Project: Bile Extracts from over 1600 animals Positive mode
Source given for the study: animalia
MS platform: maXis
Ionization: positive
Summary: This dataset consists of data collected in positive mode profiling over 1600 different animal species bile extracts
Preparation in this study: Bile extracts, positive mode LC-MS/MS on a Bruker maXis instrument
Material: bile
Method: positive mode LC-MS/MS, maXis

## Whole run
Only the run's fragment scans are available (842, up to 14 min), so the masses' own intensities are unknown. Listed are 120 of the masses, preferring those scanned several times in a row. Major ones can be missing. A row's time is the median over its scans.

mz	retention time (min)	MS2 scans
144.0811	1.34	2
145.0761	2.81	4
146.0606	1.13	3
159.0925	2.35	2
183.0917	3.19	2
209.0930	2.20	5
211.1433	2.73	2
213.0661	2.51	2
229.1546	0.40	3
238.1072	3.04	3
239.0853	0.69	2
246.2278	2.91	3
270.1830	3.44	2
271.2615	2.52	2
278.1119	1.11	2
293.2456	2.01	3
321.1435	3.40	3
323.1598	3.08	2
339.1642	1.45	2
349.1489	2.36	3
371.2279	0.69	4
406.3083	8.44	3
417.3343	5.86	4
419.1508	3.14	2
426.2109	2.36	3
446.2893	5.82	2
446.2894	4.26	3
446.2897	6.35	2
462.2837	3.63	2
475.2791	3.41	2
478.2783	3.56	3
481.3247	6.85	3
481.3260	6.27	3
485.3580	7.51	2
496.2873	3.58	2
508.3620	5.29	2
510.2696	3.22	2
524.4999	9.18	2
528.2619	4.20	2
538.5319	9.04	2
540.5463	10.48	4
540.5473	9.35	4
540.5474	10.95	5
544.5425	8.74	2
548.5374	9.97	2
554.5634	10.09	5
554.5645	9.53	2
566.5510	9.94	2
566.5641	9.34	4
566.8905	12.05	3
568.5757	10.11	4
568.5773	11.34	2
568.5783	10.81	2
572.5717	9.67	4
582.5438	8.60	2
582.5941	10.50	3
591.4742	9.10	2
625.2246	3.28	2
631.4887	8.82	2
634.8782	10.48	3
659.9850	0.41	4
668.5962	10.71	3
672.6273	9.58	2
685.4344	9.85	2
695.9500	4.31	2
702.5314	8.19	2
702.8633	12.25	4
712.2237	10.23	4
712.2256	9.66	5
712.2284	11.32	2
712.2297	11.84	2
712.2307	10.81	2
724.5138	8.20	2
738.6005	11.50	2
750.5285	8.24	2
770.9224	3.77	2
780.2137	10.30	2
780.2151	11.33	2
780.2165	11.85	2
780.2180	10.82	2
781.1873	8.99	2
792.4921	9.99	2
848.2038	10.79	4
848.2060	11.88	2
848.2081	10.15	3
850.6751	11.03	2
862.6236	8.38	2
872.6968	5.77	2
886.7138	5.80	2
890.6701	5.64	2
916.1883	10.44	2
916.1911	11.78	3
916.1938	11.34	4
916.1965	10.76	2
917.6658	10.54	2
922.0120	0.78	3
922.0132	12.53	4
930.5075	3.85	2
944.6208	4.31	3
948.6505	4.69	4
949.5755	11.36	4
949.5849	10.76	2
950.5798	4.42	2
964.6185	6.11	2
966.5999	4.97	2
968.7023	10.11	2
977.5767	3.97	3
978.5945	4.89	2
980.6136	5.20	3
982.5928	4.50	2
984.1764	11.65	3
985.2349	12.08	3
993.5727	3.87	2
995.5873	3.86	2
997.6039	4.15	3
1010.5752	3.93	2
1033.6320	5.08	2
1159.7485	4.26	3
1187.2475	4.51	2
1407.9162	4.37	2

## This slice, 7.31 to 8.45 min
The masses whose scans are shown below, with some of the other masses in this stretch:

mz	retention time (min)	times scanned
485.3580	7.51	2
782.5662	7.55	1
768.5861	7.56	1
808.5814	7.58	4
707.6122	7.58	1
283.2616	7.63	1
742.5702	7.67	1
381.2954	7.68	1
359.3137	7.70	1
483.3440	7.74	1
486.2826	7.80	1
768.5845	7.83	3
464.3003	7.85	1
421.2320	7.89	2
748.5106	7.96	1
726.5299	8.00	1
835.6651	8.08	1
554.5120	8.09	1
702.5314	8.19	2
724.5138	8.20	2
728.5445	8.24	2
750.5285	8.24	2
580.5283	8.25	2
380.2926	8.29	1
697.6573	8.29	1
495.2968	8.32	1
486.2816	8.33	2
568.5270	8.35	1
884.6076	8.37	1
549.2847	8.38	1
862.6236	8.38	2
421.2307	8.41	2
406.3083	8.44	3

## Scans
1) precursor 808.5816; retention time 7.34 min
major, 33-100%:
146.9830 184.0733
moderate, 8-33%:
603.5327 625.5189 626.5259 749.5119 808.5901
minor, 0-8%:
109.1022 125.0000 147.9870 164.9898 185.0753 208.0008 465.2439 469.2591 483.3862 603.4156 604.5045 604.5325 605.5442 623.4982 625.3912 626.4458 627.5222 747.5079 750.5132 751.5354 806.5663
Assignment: Probably PC 38:5, C46H82NO8P, as [M+H]+. This scan alone may not settle the call.
Peaks:
- 146.9830 C4H4O4P+
- 184.0733 C5H15NO4P+
- 603.5327 C39H71O4+
- 604.5325 C38H70NO4+
- 749.5119 C43H74O8P+
- 808.5901 C46H83NO8P+ precursor

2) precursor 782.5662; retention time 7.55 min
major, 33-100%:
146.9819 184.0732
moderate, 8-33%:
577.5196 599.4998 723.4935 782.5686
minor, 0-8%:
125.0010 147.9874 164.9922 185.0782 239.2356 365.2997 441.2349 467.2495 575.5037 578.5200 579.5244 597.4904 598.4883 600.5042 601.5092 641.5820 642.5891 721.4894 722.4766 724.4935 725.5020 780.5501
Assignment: The ion is C42H82NNaO8P+. Likely class: Glycerophospholipids.
Peaks:
- 146.9819 C2H5NaO4P+
- 723.4935 C39H73NaO8P+
- 782.5686 C42H82NNaO8P+ precursor

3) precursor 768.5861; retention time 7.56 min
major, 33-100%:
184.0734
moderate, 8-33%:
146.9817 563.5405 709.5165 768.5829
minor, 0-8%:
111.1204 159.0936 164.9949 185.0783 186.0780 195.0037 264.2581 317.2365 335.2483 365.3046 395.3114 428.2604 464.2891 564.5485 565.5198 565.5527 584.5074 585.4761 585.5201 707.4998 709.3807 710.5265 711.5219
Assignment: A weak lead: PC O-36:4, C44H82NO7P, [M+H]+. This scan alone may not settle the call.
Peaks:
- 184.0734 C5H15NO4P+
- 365.3046 C23H41O3+
- 395.3114 C24H43O4+
- 563.5405 C37H71O3+
- 564.5485 C40H70N+
- 709.5165 C41H74O7P+
- 768.5829 C44H83NO7P+ precursor

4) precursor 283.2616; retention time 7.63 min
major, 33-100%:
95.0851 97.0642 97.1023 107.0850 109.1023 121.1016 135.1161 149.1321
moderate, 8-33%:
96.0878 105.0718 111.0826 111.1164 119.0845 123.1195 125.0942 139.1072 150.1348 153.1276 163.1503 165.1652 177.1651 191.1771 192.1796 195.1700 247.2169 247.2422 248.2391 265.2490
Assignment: Ion C18H35O2+, likely [M+H]+ of C18H34O2; structure open.
Peaks:
- 95.0851 C7H11+
- 97.0642 C6H9O+
- 97.1023 C7H13+
- 107.0850 C8H11+
- 109.1023 C8H13+
- 111.1164 C8H15+
- 119.0845 C9H11+
- 121.1016 C9H13+
- 135.1161 C10H15+
- 149.1321 C11H17+
- 153.1276 C10H17O+
- 165.1652 C12H21+
- 247.2422 C18H31+

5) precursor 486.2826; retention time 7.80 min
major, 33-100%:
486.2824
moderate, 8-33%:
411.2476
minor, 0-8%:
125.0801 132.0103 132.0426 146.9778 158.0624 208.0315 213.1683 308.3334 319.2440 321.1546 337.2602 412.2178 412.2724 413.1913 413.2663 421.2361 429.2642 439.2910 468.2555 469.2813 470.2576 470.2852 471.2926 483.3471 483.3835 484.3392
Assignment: Ion C26H41NNaO6+, likely [M+Na]+ of C26H41NO6; structure open. Another ion of the same compound would help confirm this.
Peaks:
- 132.0426 C6H7NNaO+
- 319.2440 C24H31+
- 337.2602 C17H37O6+
- 411.2476 C24H36NaO4+
- 412.2724 C22H38NO6+
- 413.1913 C22H30NaO6+
- 486.2824 C26H41NNaO6+ precursor

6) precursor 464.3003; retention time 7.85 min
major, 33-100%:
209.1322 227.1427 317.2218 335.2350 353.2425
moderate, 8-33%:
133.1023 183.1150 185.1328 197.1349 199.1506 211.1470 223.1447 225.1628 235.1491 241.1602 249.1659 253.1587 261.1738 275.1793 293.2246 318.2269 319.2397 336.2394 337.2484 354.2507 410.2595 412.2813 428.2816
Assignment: Ion C26H42NO6+, likely [M+H]+ of C26H41NO6; structure open.
Ranked candidates for C26H41NO6 [M+H]+:
- 7-oxo-glycodeoxycholate, CC(CCC(=O)NCC(=O)O)C1CCC2C3C(=O)CC4CC(O)CCC4(C)C3CC(O)C12C: 49%
- none of these: 51%
Peaks:
- 133.1023 C10H13+
- 183.1150 C14H15+
- 185.1328 C14H17+
- 209.1322 C16H17+
- 211.1470 C16H19+
- 225.1628 C17H21+
- 227.1427 C16H19O+
- 235.1491 C18H19+
- 241.1602 C17H21O+
- 249.1659 C19H21+
- 253.1587 C18H21O+
- 319.2397 C24H31+
- 335.2350 C24H31O+
- 428.2816 C26H38NO4+

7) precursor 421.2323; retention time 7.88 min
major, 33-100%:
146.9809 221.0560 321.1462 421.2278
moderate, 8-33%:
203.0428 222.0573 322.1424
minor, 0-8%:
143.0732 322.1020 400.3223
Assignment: Ion C18H39NaO7P+, likely [M+Na]+ of C18H39O7P; structure open.
Ranked candidates for C18H39O7P [M+Na]+:
- Tri(butoxyethyl)phosphate, CCCCOCCOP(=O)(OCCOCCCC)OCCOCCCC: 17%
- none of these: 83%
Peaks:
- 146.9809 C2H5NaO4P+
- 203.0428 C6H13NaO4P+
- 321.1462 C12H27NaO6P+
- 421.2278 C18H39NaO7P+ precursor

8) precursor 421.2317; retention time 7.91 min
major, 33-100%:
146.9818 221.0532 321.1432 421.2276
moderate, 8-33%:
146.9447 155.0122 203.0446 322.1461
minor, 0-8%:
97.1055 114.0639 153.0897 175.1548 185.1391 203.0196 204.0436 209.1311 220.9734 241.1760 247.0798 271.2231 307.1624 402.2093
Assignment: Ion C18H39NaO7P+, likely [M+Na]+ of C18H39O7P; structure open.
Ranked candidates for C18H39O7P [M+Na]+:
- Tri(butoxyethyl)phosphate, CCCCOCCOP(=O)(OCCOCCCC)OCCOCCCC: 17%
- none of these: 83%
Peaks:
- 146.9818 C2H5NaO4P+
- 241.1760 C12H26NaO3+
- 321.1432 C12H27NaO6P+
- 421.2276 C18H39NaO7P+ precursor

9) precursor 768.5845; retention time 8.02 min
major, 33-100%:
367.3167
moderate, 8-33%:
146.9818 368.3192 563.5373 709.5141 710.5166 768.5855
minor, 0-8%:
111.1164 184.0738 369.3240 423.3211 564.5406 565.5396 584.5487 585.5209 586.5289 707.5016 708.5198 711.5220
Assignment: Tentative composition C44H83NO7P+. This scan alone may not settle the call.
Peaks:
- 367.3167 C23H43O3+
- 563.5373 C37H71O3+
- 709.5141 C41H74O7P+
- 768.5855 C44H83NO7P+ precursor

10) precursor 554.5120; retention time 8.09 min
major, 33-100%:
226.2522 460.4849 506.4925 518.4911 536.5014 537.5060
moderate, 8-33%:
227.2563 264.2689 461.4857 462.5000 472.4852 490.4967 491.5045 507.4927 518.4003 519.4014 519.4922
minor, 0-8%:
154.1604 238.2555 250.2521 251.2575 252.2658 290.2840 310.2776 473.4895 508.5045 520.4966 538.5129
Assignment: Ion C34H68NO4+, likely [M+H]+ of C34H67NO4; structure open.
Peaks:
- 226.2522 C15H32N+
- 250.2521 C17H32N+
- 252.2658 C17H34N+
- 264.2689 C18H34N+
- 460.4849 C32H62N+
- 462.5000 C32H64N+
- 472.4852 C33H62N+
- 490.4967 C33H64NO+
- 506.4925 C33H64NO2+
- 508.5045 C33H66NO2+
- 518.4911 C34H64NO2+
- 536.5014 C34H66NO3+

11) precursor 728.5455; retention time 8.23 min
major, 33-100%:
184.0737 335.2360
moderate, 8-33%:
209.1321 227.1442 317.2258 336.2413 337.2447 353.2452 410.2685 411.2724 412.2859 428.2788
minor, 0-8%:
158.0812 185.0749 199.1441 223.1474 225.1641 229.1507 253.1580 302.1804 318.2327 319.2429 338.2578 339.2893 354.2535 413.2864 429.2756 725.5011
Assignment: Tentative formulas, best first: C44H74NO7+ 0.15.

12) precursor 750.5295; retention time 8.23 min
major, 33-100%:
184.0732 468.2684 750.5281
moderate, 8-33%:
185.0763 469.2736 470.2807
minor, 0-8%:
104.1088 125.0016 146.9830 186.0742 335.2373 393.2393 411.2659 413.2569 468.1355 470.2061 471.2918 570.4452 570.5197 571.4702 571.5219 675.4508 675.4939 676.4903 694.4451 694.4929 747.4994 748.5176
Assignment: Ion C39H77NO10P+, likely [M+H]+ of C39H76NO10P; structure open. Likely class: Glycerophospholipids.
Peaks:
- 184.0732 C5H15NO4P+
- 186.0742 C8H12NO4+
- 468.2684 C21H43NO8P+
- 750.5281 C39H77NO10P+ precursor

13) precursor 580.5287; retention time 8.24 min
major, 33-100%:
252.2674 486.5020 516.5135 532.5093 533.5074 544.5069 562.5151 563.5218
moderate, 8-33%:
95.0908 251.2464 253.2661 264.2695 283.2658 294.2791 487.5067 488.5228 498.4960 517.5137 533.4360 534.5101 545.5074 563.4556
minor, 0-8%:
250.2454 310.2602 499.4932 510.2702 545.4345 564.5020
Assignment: Ion C36H70NO4+, likely [M+H]+ of C36H69NO4; structure open.
Peaks:
- 252.2674 C17H34N+
- 264.2695 C18H34N+
- 294.2791 C19H36NO+
- 486.5020 C34H64N+
- 488.5228 C34H66N+
- 516.5135 C35H66NO+
- 532.5093 C35H66NO2+
- 544.5069 C36H66NO2+
- 562.5151 C36H68NO3+
- 564.5020 C35H66NO4+

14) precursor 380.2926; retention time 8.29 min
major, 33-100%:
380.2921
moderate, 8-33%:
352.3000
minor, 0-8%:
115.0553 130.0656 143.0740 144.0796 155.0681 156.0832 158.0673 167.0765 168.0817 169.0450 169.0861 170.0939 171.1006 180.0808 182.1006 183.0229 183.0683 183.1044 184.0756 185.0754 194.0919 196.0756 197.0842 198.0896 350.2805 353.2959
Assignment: Precursor loses CO to 352.3000. Low-mass fragments fit 130.0656 C9H8N+. Commonly read as 130.0656 (indole methylene), though other structures fit. Tentative formulas, best first: C19H43NO4P+ 0.21.

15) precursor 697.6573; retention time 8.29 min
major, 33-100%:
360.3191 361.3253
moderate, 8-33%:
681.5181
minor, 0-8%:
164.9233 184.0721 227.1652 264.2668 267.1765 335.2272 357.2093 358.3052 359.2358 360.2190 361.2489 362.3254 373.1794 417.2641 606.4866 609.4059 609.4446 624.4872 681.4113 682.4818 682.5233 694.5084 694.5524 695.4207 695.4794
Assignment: The ion is C44H86N2NaO2+. Much of the strong signal is not assigned to this ion.

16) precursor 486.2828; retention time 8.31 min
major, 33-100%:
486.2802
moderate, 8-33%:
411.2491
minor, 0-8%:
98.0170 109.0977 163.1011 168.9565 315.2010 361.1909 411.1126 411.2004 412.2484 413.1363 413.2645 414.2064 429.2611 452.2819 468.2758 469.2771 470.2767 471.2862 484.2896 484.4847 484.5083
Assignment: Precursor loses H2O to 468.2758, C2H5NO2 to 411.2491. Tentative formulas, best first: C28H40NO6+ 0.78. If C28H40NO6+: fragments: 468.2758 C28H38NO5+, 429.2611 C26H37O5+, 413.2645 C26H37O4+, 412.2484 C25H34NO4+, 411.2491 C26H35O4+.

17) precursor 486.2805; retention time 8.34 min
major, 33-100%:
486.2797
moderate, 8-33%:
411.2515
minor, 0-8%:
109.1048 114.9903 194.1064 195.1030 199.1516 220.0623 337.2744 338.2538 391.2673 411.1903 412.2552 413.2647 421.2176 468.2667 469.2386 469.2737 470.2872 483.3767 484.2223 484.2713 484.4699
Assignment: Precursor loses C2H5NO2 to 411.2515. Tentative formulas, best first: C21H45NO9P+ 0.74; C23H40N3O8+ 0.24. The first would be C21H44NO9P as [M+H]+. If C21H45NO9P+: fragments: 468.2667 C21H43NO8P+, 413.2647 C19H42O7P+, 411.2515 C19H40O7P+, 338.2538 C16H36NO6+, 220.0623 C11H10NO4+, 195.1030 C11H15O3+.

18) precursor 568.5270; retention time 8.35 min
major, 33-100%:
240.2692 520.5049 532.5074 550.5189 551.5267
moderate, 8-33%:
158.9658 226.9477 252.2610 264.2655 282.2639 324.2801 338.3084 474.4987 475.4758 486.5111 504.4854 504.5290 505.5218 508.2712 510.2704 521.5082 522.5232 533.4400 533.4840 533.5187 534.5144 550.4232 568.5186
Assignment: Tentative composition C35H70NO4+.
Peaks:
- 240.2692 C16H34N+
- 264.2655 C18H34N+
- 474.4987 C33H64N+
- 520.5049 C34H66NO2+
- 522.5232 C34H68NO2+
- 532.5074 C35H66NO2+
- 550.5189 C35H68NO3+

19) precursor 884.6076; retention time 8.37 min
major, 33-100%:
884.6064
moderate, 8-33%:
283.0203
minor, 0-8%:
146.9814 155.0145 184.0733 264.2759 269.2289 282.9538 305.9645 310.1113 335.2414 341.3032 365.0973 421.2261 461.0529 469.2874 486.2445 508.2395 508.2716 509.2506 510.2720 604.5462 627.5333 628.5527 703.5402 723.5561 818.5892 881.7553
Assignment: [M+Na]+ of Hex2Cer 34:1;O2, C46H87NO13. Another ion of the same compound would help confirm this.
Peaks:
- 335.2414 C17H35O6+
- 341.3032 C21H41O3+
- 604.5462 C35H74NO6+
- 627.5333 C39H72NaO4+
- 628.5527 C37H74NO6+
- 818.5892 C42H85NNaO12+
- 884.6064 C46H87NNaO13+ precursor

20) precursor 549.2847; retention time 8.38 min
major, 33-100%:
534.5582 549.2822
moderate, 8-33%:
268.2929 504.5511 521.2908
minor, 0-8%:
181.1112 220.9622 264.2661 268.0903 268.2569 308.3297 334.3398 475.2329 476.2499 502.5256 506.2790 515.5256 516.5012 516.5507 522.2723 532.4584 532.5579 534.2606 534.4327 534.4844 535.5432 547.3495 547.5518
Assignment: Precursor loses CO to 521.2908, HNCO to 506.2790.

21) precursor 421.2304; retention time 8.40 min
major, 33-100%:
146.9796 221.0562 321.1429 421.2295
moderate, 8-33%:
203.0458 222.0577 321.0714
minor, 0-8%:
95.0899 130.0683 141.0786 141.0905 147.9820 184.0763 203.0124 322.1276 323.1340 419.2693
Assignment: Ion C18H39NaO7P+, likely [M+Na]+ of C18H39O7P; structure open.

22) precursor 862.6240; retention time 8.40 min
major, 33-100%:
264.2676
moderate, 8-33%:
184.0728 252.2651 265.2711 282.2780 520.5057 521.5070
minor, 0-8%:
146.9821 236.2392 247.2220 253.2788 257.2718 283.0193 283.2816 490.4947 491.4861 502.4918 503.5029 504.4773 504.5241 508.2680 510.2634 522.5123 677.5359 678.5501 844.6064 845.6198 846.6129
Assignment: Elutes with scan 19, and together they fit one molecule, C46H87NO13, as [M+Na]+ there and [M+H]+ here. C46H87NO13, seen as [M+H]+: Hex2Cer 18:1;O2/16:0.
Peaks:
- 264.2676 C18H34N+
- 282.2780 C18H36NO+

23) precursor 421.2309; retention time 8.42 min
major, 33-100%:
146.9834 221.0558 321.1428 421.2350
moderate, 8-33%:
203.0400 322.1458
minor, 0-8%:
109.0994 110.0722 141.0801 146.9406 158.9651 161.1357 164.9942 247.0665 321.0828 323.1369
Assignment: Ion C18H39NaO7P+, likely [M+Na]+ of C18H39O7P; structure open. Likely class: Organic phosphoric acids and derivatives.
Ranked candidates for C18H39O7P [M+Na]+:
- Tri(butoxyethyl)phosphate, CCCCOCCOP(=O)(OCCOCCCC)OCCOCCCC: 17%
- none of these: 83%
Peaks:
- 146.9834 C4H4O4P+
- 321.1428 C12H27NaO6P+
- 421.2350 C18H39NaO7P+ precursor

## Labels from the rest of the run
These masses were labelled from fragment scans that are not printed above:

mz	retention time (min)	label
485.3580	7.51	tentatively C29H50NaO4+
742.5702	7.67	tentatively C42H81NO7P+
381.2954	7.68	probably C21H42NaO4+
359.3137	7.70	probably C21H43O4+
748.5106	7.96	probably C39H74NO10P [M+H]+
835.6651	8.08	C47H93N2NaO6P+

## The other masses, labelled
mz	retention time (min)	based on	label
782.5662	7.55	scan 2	C42H82NNaO8P+
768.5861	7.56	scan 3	tentatively PC O-36:4, C44H82NO7P [M+H]+
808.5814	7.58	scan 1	likely PC 38:5, C46H82NO8P [M+H]+
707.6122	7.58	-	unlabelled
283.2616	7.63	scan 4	probably C18H34O2 [M+H]+
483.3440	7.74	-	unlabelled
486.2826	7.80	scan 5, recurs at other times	probably C26H41NO6 [M+Na]+ (perhaps background, or a peak's tail)
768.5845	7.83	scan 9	tentatively C44H83NO7P+
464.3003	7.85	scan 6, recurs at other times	probably C26H41NO6 [M+H]+ (perhaps background, or a peak's tail)
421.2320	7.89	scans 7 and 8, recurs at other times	probably C18H39O7P [M+Na]+ (perhaps background, or a peak's tail)
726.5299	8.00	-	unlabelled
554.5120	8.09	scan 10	probably C34H67NO4 [M+H]+
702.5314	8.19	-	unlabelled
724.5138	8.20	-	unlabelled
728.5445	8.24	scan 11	unlabelled
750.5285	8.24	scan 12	probably C39H76NO10P [M+H]+
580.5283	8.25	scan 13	probably C36H69NO4 [M+H]+
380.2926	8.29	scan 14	unlabelled
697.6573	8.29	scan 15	probably C44H86N2NaO2+ (the spectrum may be mixed)
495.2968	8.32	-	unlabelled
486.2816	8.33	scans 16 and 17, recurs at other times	unlabelled (perhaps background, or a peak's tail)
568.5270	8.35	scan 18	tentatively C35H70NO4+
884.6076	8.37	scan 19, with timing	probably [M+Na]+ of the molecule that gives 862.6236 (putatively Hex2Cer 18:1;O2/16:0)
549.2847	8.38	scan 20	unlabelled
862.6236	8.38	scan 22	putatively Hex2Cer 18:1;O2/16:0, C46H87NO13 [M+H]+
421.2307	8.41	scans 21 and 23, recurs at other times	probably C18H39O7P [M+Na]+ (perhaps background, or a peak's tail)
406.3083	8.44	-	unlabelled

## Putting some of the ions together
- At 8.38 min, 2 masses probably come from one molecule, putatively Hex2Cer 18:1;O2/16:0 (C46H87NO13): 862.6236 [M+H]+ and 884.6076 [M+Na]+.